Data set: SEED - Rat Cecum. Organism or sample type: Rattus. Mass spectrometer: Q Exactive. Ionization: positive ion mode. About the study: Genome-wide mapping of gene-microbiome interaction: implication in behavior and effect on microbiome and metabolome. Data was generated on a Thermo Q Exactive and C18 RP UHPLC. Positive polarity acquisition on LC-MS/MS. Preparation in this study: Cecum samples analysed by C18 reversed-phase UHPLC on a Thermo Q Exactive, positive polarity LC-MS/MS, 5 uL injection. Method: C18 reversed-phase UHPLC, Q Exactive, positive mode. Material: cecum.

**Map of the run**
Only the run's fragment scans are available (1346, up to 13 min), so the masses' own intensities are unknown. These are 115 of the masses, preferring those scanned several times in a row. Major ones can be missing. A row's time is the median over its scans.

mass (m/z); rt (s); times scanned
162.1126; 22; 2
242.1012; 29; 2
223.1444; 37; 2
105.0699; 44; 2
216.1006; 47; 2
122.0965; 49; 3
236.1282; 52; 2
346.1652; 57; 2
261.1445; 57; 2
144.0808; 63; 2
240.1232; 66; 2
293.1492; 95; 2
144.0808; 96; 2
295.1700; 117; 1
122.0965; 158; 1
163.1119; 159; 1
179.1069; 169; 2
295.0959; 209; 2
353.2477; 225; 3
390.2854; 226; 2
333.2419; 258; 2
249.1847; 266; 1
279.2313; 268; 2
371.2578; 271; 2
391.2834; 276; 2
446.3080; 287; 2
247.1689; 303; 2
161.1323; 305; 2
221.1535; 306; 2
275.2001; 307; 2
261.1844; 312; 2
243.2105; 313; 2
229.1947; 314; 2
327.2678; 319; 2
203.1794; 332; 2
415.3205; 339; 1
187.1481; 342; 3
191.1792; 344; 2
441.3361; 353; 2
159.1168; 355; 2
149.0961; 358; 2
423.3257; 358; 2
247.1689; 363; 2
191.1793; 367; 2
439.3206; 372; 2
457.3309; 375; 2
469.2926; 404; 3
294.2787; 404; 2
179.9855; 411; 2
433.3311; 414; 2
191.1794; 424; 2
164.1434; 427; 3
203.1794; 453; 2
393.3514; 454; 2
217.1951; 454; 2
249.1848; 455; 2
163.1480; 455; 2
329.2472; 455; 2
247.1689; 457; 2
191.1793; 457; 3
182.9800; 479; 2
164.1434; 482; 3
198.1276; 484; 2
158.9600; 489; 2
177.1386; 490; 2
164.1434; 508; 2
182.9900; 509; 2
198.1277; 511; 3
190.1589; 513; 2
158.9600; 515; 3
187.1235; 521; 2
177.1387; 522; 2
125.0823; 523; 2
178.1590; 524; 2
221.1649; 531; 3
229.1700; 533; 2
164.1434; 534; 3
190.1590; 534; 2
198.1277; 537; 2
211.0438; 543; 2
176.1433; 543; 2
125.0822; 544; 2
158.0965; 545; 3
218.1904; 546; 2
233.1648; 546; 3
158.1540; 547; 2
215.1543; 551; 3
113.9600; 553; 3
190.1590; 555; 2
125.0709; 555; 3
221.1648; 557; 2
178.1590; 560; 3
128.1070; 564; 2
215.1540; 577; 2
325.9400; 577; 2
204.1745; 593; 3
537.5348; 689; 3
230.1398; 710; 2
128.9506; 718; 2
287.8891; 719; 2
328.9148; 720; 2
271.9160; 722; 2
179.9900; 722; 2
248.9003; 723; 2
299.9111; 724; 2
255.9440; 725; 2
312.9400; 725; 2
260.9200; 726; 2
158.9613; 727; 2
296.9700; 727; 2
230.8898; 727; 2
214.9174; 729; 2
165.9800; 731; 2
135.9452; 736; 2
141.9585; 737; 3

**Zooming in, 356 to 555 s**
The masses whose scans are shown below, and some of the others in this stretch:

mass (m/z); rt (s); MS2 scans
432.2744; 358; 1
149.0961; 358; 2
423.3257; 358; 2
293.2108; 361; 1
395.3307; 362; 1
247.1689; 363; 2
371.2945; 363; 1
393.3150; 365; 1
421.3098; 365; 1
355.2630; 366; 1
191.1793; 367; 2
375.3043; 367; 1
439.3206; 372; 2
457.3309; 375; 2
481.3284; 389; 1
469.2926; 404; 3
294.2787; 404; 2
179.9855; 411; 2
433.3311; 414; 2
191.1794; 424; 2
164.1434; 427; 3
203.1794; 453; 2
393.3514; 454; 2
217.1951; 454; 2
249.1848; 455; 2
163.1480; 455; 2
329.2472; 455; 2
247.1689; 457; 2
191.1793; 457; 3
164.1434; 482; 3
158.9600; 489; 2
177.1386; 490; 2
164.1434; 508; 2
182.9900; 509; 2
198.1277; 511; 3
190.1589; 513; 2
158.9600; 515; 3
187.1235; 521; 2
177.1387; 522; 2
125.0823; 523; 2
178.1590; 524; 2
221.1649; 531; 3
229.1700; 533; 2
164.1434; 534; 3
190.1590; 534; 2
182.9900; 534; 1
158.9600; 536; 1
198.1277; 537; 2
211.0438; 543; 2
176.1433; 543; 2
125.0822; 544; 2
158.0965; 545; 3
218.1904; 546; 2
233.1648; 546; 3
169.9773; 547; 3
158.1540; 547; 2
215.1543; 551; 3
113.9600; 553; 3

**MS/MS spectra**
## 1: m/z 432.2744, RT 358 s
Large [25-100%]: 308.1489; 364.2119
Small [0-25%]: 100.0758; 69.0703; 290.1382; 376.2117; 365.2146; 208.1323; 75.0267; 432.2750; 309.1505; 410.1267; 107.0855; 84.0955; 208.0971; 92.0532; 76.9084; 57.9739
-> Best ion formula, uncertain: C25H38NO5+.
Fragment ions:
- 69.0703 = C5H9+
- 100.0758 = C5H10NO+
- 208.1323 = C12H18NO2+
- 290.1382 = C16H20NO4+
- 308.1489 = C16H22NO5+
- 364.2119 = C20H30NO5+
- 376.2117 = C21H30NO5+
- 432.2750 = precursor

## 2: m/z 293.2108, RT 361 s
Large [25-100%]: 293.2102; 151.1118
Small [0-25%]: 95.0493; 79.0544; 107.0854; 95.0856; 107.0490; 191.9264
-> Ion formula C18H29O3+; adduct and structure open.
Fragment ions:
- 79.0544 = C6H7+
- 95.0493 = C6H7O+
- 95.0856 = C7H11+
- 107.0490 = C7H7O+
- 107.0854 = C8H11+
- 151.1118 = C10H15O+
- 293.2102 = precursor

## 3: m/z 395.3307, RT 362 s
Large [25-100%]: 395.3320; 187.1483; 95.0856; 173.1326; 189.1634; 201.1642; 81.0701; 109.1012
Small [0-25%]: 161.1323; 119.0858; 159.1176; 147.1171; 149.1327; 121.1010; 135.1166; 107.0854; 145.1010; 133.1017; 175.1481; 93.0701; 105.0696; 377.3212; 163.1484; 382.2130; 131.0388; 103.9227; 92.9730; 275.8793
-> Ion formula C28H43O+; adduct and structure open.
Fragment ions:
- 81.0701 = C6H9+
- 93.0701 = C7H9+
- 95.0856 = C7H11+
- 105.0696 = C8H9+
- 107.0854 = C8H11+
- 109.1012 = C8H13+
- 119.0858 = C9H11+
- 121.1010 = C9H13+
- 133.1017 = C10H13+
- 135.1166 = C10H15+
- 145.1010 = C11H13+
- 147.1171 = C11H15+
- 149.1327 = C11H17+
- 159.1176 = C12H15+
- 161.1323 = C12H17+
- 163.1484 = C12H19+
- 173.1326 = C13H17+
- 175.1481 = C13H19+
- 187.1483 = C14H19+
- 189.1634 = C14H21+
- 201.1642 = C15H21+
- 377.3212 = C28H41+
- 395.3320 = precursor

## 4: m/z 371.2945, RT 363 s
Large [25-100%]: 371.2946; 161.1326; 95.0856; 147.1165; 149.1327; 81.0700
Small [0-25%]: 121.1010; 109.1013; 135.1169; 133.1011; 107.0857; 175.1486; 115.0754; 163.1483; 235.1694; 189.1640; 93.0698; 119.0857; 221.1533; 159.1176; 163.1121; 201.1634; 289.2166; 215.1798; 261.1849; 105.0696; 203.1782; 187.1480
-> Likely formula C25H42O4 ([M+H-2H2O]+, ion C25H39O2+). Likely class: Steroids and steroid derivatives.
Structure candidates for C25H42O4 [M+H-2H2O]+, most likely first:
- COC(=O)CCC(C)C1CCC2C3CC(O)C4CC(O)CCC4(C)C3CCC12C, p=0.12
- Homochenodeoxycholic acid, CC(CCCC(=O)O)C1CCC2C3C(O)CC4CC(O)CCC4(C)C3CCC12C, p=0.04
- COC(=O)CCC(C)C1CCC2C3CCC4CC(O)CCC4(C)C3C(O)CC12C, p=0.04
- not listed, p=0.80
Fragment ions:
- 81.0700 = C6H9+
- 93.0698 = C7H9+
- 95.0856 = C7H11+
- 105.0696 = C8H9+
- 107.0857 = C8H11+
- 109.1013 = C8H13+
- 115.0754 = C6H11O2+
- 119.0857 = C9H11+
- 121.1010 = C9H13+
- 133.1011 = C10H13+
- 135.1169 = C10H15+
- 147.1165 = C11H15+
- 149.1327 = C11H17+
- 159.1176 = C12H15+
- 161.1326 = C12H17+
- 163.1121 = C11H15O+
- 163.1483 = C12H19+
- 175.1486 = C13H19+
- 187.1480 = C14H19+
- 189.1640 = C14H21+
- 201.1634 = C15H21+
- 215.1798 = C16H23+
- 221.1533 = C14H21O2+
- 235.1694 = C15H23O2+
- 261.1849 = C17H25O2+
- 289.2166 = C19H29O2+
- 371.2946 = precursor

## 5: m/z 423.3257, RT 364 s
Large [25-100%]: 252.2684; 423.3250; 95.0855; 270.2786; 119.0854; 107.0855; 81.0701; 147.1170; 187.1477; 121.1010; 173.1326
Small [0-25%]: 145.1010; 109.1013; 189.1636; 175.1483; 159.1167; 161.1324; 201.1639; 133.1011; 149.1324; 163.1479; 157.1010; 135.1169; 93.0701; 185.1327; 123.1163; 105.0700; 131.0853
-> Best ion formula, uncertain: C29H43O2+. A better scan would help confirm this.
Fragment ions:
- 81.0701 = C6H9+
- 93.0701 = C7H9+
- 95.0855 = C7H11+
- 105.0700 = C8H9+
- 107.0855 = C8H11+
- 109.1013 = C8H13+
- 119.0854 = C9H11+
- 121.1010 = C9H13+
- 123.1163 = C9H15+
- 131.0853 = C10H11+
- 133.1011 = C10H13+
- 135.1169 = C10H15+
- 145.1010 = C11H13+
- 147.1170 = C11H15+
- 149.1324 = C11H17+
- 157.1010 = C12H13+
- 159.1167 = C12H15+
- 161.1324 = C12H17+
- 163.1479 = C12H19+
- 173.1326 = C13H17+
- 175.1483 = C13H19+
- 185.1327 = C14H17+
- 187.1477 = C14H19+
- 189.1636 = C14H21+
- 201.1639 = C15H21+
- 423.3250 = precursor

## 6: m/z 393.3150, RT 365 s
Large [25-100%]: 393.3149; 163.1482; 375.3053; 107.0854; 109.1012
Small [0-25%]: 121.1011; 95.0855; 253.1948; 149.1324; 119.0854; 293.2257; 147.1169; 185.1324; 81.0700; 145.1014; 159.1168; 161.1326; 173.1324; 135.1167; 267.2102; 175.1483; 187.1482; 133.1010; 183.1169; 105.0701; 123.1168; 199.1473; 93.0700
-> Ion formula C28H41O+; adduct and structure open.
Fragment ions:
- 81.0700 = C6H9+
- 93.0700 = C7H9+
- 95.0855 = C7H11+
- 105.0701 = C8H9+
- 107.0854 = C8H11+
- 109.1012 = C8H13+
- 119.0854 = C9H11+
- 121.1011 = C9H13+
- 123.1168 = C9H15+
- 133.1010 = C10H13+
- 135.1167 = C10H15+
- 145.1014 = C11H13+
- 147.1169 = C11H15+
- 149.1324 = C11H17+
- 159.1168 = C12H15+
- 161.1326 = C12H17+
- 163.1482 = C12H19+
- 173.1324 = C13H17+
- 175.1483 = C13H19+
- 183.1169 = C14H15+
- 185.1324 = C14H17+
- 187.1482 = C14H19+
- 199.1473 = C15H19+
- 253.1948 = C19H25+
- 267.2102 = C20H27+
- 293.2257 = C22H29+
- 375.3053 = C28H39+
- 393.3149 = precursor

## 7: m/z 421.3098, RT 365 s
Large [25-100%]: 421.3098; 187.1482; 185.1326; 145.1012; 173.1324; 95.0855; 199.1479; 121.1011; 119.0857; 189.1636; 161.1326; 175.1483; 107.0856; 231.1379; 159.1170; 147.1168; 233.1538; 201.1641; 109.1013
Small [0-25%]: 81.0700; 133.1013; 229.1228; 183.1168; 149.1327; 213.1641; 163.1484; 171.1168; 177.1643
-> Ion formula C29H41O2+; adduct and structure open.
Fragment ions:
- 81.0700 = C6H9+
- 95.0855 = C7H11+
- 107.0856 = C8H11+
- 109.1013 = C8H13+
- 119.0857 = C9H11+
- 121.1011 = C9H13+
- 133.1013 = C10H13+
- 145.1012 = C11H13+
- 147.1168 = C11H15+
- 149.1327 = C11H17+
- 159.1170 = C12H15+
- 161.1326 = C12H17+
- 163.1484 = C12H19+
- 171.1168 = C13H15+
- 173.1324 = C13H17+
- 175.1483 = C13H19+
- 177.1643 = C13H21+
- 183.1168 = C14H15+
- 185.1326 = C14H17+
- 187.1482 = C14H19+
- 189.1636 = C14H21+
- 199.1479 = C15H19+
- 201.1641 = C15H21+
- 213.1641 = C16H21+
- 229.1228 = C15H17O2+
- 231.1379 = C15H19O2+
- 233.1538 = C15H21O2+
- 421.3098 = precursor

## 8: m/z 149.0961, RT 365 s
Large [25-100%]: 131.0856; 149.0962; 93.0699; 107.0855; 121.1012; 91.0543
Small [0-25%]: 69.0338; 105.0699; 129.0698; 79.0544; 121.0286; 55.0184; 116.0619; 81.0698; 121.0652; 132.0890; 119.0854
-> Ion formula C10H13O+; adduct and structure open.
Fragment ions:
- 55.0184 = C3H3O+
- 69.0338 = C4H5O+
- 79.0544 = C6H7+
- 81.0698 = C6H9+
- 91.0543 = C7H7+
- 93.0699 = C7H9+
- 105.0699 = C8H9+
- 107.0855 = C8H11+
- 121.0652 = C8H9O+
- 121.1012 = C9H13+
- 131.0856 = C10H11+
- 149.0962 = precursor

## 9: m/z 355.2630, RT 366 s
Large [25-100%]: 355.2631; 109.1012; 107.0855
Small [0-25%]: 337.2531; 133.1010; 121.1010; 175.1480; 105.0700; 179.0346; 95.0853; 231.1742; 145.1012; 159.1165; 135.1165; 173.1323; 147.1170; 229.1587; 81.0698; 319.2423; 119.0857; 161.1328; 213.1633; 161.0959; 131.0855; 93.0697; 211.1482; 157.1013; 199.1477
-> Ion formula C24H35O2+; adduct and structure open.
Fragment ions:
- 81.0698 = C6H9+
- 93.0697 = C7H9+
- 95.0853 = C7H11+
- 105.0700 = C8H9+
- 107.0855 = C8H11+
- 109.1012 = C8H13+
- 119.0857 = C9H11+
- 121.1010 = C9H13+
- 131.0855 = C10H11+
- 133.1010 = C10H13+
- 135.1165 = C10H15+
- 145.1012 = C11H13+
- 147.1170 = C11H15+
- 157.1013 = C12H13+
- 159.1165 = C12H15+
- 161.0959 = C11H13O+
- 161.1328 = C12H17+
- 173.1323 = C13H17+
- 175.1480 = C13H19+
- 199.1477 = C15H19+
- 211.1482 = C16H19+
- 213.1633 = C16H21+
- 229.1587 = C16H21O+
- 231.1742 = C16H23O+
- 319.2423 = C24H31+
- 337.2531 = C24H33O+
- 355.2631 = precursor

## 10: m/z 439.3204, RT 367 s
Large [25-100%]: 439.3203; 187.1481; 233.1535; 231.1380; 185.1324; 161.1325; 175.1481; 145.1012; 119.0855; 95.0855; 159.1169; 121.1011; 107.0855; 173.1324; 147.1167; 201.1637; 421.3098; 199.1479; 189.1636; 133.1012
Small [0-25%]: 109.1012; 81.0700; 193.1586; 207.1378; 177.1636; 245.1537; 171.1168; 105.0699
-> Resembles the [M+H-H2O]+ spectrum of 3-Hydroxy-11-ursen-28,13-olide (CC1CCC23CCC4(C)C5(C)CCC6C(C)(C)C(O)CCC6(C)C5C=CC4(OC2=O)C3C1C, m/z 437.3414); the precursor differs by +O -CH2. That gives C29H43O3+. Treat the relationship as a lead only.
Fragment ions:
- 81.0700 = C6H9+
- 95.0855 = C7H11+
- 105.0699 = C8H9+
- 107.0855 = C8H11+
- 109.1012 = C8H13+
- 119.0855 = C9H11+
- 121.1011 = C9H13+
- 133.1012 = C10H13+
- 145.1012 = C11H13+
- 147.1167 = C11H15+
- 159.1169 = C12H15+
- 161.1325 = C12H17+
- 171.1168 = C13H15+
- 173.1324 = C13H17+
- 175.1481 = C13H19+
- 177.1636 = C13H21+
- 185.1324 = C14H17+
- 187.1481 = C14H19+
- 189.1636 = C14H21+
- 193.1586 = C13H21O+
- 199.1479 = C15H19+
- 201.1637 = C15H21+
- 231.1380 = C15H19O2+
- 439.3203 = precursor

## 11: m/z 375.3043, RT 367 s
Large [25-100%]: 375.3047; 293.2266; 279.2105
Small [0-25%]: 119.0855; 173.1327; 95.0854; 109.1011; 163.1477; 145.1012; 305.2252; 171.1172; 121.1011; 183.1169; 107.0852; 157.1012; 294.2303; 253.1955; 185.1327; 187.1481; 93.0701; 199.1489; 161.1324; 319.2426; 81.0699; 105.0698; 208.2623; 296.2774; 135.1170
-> Ion formula C28H39+; adduct and structure open. A better scan would help confirm this.
Fragment ions:
- 81.0699 = C6H9+
- 93.0701 = C7H9+
- 95.0854 = C7H11+
- 105.0698 = C8H9+
- 107.0852 = C8H11+
- 109.1011 = C8H13+
- 119.0855 = C9H11+
- 121.1011 = C9H13+
- 135.1170 = C10H15+
- 145.1012 = C11H13+
- 157.1012 = C12H13+
- 161.1324 = C12H17+
- 163.1477 = C12H19+
- 171.1172 = C13H15+
- 173.1327 = C13H17+
- 183.1169 = C14H15+
- 185.1327 = C14H17+
- 187.1481 = C14H19+
- 199.1489 = C15H19+
- 253.1955 = C19H25+
- 279.2105 = C21H27+
- 293.2266 = C22H29+
- 305.2252 = C23H29+
- 319.2426 = C24H31+
- 375.3047 = precursor

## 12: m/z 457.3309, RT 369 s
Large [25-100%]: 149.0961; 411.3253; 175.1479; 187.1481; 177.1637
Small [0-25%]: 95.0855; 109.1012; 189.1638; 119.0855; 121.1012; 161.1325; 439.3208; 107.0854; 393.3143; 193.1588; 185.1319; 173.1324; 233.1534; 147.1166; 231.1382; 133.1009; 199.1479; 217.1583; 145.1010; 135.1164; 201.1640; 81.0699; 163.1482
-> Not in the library, but it fragments like Betulonic acid (C=C(C)C1CCC2(C(=O)O)CCC3(C)C(CCC4C5(C)CCC(=O)C(C)(C)C5CCC43C)C12) offset by +1.9793 = +O -CH2. So [M+H]+ of C29H44O4. The link is tentative.
Fragment ions:
- 81.0699 = C6H9+
- 95.0855 = C7H11+
- 107.0854 = C8H11+
- 109.1012 = C8H13+
- 119.0855 = C9H11+
- 121.1012 = C9H13+
- 133.1009 = C10H13+
- 135.1164 = C10H15+
- 145.1010 = C11H13+
- 147.1166 = C11H15+
- 149.0961 = C10H13O+
- 161.1325 = C12H17+
- 163.1482 = C12H19+
- 173.1324 = C13H17+
- 175.1479 = C13H19+
- 177.1637 = C13H21+
- 185.1319 = C14H17+
- 187.1481 = C14H19+
- 189.1638 = C14H21+
- 193.1588 = C13H21O+
- 201.1640 = C15H21+
- 217.1583 = C15H21O+
- 233.1534 = C15H21O2+
- 393.3143 = C28H41O+
- 411.3253 = C28H43O2+
- 439.3208 = C29H43O3+

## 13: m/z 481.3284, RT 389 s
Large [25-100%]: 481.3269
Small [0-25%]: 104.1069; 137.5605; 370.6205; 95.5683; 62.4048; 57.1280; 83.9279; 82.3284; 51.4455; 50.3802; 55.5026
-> Ion formula C29H46NaO4+; adduct and structure open. This ion alone may not settle the call.

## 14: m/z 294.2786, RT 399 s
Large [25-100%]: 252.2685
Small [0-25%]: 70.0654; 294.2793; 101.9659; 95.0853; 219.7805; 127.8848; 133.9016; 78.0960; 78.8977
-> Best ion formula, uncertain: C19H36NO+.
Structure candidates for C19H35NO [M+H]+, most likely first:
- N-[(8Z,11Z)-heptadeca-8,11-dienyl]acetamide, CCCCCC=CCC=CCCCCCCCNC(C)=O, p=0.17
- 1-methyl-2-nonyl-2,3,4a,5,6,7,8,8a-octahydroquinolin-4-one, CCCCCCCCCC1CC(=O)C2CCCCC2N1C, p=0.12
- 1-(4-dodecan-6-ylidenepiperidin-1-yl)ethanone, CCCCCCC(CCCCC)=C1CCN(C(C)=O)CC1, p=0.05
- hydroxy perhexiline, OC1CCC(C(CC2CCCCN2)C2CCCCC2)CC1, p=0.04
- not listed, p=0.62
Fragment ions:
- 70.0654 = C4H8N+
- 95.0853 = C7H11+
- 252.2685 = C17H34N+
- 294.2793 = precursor

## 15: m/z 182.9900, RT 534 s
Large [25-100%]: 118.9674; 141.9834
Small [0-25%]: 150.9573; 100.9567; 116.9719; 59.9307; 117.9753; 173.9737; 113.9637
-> Likely inorganic or metal-containing ion.

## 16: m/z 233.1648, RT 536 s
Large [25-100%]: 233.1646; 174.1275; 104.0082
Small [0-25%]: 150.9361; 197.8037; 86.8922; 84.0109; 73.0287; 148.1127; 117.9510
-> Ion formula C14H21N2O+; adduct and structure open. A better scan would help confirm this.

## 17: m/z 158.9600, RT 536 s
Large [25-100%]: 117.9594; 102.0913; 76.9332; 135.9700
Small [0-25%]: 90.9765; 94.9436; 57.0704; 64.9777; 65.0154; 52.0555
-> Likely inorganic or metal-containing ion.

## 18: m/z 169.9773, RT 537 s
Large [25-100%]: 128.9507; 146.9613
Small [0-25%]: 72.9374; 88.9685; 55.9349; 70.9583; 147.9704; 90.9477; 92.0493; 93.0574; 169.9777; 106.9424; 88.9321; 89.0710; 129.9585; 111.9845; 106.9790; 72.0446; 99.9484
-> Likely inorganic or metal-containing ion.

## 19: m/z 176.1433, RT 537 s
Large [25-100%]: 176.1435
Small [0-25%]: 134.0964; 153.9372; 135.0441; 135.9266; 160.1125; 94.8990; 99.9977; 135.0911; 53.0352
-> Ion formula C12H18N+; adduct and structure open. A better scan would help confirm this.

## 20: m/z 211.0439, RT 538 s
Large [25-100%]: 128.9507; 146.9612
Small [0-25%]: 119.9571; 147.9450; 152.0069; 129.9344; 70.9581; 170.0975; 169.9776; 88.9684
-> Likely inorganic or metal-containing ion.

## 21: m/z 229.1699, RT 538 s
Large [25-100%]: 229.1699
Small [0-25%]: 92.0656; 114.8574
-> Best ion formula, uncertain: C15H21N2+. A better scan would help confirm this.

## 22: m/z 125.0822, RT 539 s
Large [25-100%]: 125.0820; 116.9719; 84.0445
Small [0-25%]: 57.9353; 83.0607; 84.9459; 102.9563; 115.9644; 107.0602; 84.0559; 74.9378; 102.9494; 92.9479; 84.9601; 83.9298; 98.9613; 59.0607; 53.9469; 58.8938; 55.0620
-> Fragments with one fitting formula: 84.0445 C4H6NO+, 83.0607 C4H7N2+.

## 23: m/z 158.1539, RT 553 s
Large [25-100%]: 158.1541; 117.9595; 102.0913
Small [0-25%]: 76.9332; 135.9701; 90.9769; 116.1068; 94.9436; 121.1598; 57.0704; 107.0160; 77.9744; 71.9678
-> Likely formula C9H19NO ([M+H]+, ion C9H20NO+).

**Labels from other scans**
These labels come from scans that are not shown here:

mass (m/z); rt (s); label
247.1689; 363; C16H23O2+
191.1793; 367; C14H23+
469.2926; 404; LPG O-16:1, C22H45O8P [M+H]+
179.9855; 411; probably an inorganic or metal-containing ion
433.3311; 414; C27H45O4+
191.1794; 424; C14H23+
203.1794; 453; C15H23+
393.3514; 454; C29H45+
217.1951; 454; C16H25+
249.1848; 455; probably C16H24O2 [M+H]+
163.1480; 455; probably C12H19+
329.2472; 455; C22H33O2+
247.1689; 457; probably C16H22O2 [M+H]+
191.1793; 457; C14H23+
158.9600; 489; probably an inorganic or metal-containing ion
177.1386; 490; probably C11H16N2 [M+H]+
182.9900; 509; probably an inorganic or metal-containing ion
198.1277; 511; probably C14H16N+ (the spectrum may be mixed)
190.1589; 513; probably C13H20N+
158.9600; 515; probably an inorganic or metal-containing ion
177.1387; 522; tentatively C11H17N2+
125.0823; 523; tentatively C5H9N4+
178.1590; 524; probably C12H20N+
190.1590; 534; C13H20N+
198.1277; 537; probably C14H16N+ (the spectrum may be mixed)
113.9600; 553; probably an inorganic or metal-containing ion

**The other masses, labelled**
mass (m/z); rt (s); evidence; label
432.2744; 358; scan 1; tentatively C25H38NO5+
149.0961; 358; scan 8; C10H13O+
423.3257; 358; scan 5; tentatively C29H43O2+
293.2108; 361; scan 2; C18H29O3+
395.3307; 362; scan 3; C28H43O+
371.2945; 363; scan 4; probably C25H42O4 [M+H-2H2O]+
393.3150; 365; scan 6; C28H41O+
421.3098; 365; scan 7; C29H41O2+
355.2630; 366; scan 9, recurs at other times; C24H35O2+ (perhaps background, or a peak's tail)
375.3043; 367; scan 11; probably C28H39+
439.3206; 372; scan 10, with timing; probably [M+H-H2O]+ of the molecule that gives 457.3309 (C29H44O4)
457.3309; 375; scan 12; probably C29H44O4 [M+H]+
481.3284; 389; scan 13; probably C29H46NaO4+
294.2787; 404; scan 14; tentatively C19H36NO+
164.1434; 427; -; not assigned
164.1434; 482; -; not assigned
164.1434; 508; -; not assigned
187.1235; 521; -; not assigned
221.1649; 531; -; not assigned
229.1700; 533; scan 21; tentatively C15H21N2+
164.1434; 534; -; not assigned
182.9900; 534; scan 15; probably an inorganic or metal-containing ion
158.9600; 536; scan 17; probably an inorganic or metal-containing ion
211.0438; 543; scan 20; probably an inorganic or metal-containing ion
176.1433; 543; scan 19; probably C12H18N+
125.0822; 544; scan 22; not assigned
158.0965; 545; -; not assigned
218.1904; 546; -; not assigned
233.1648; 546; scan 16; probably C14H21N2O+
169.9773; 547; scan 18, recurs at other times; probably an inorganic or metal-containing ion (perhaps background, or a peak's tail)
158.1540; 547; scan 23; probably C9H19NO [M+H]+
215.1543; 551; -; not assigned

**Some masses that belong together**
- At 375 s, 2 masses probably come from one molecule, C29H44O4: 457.3309 [M+H]+ and 439.3206 [M+H-H2O]+.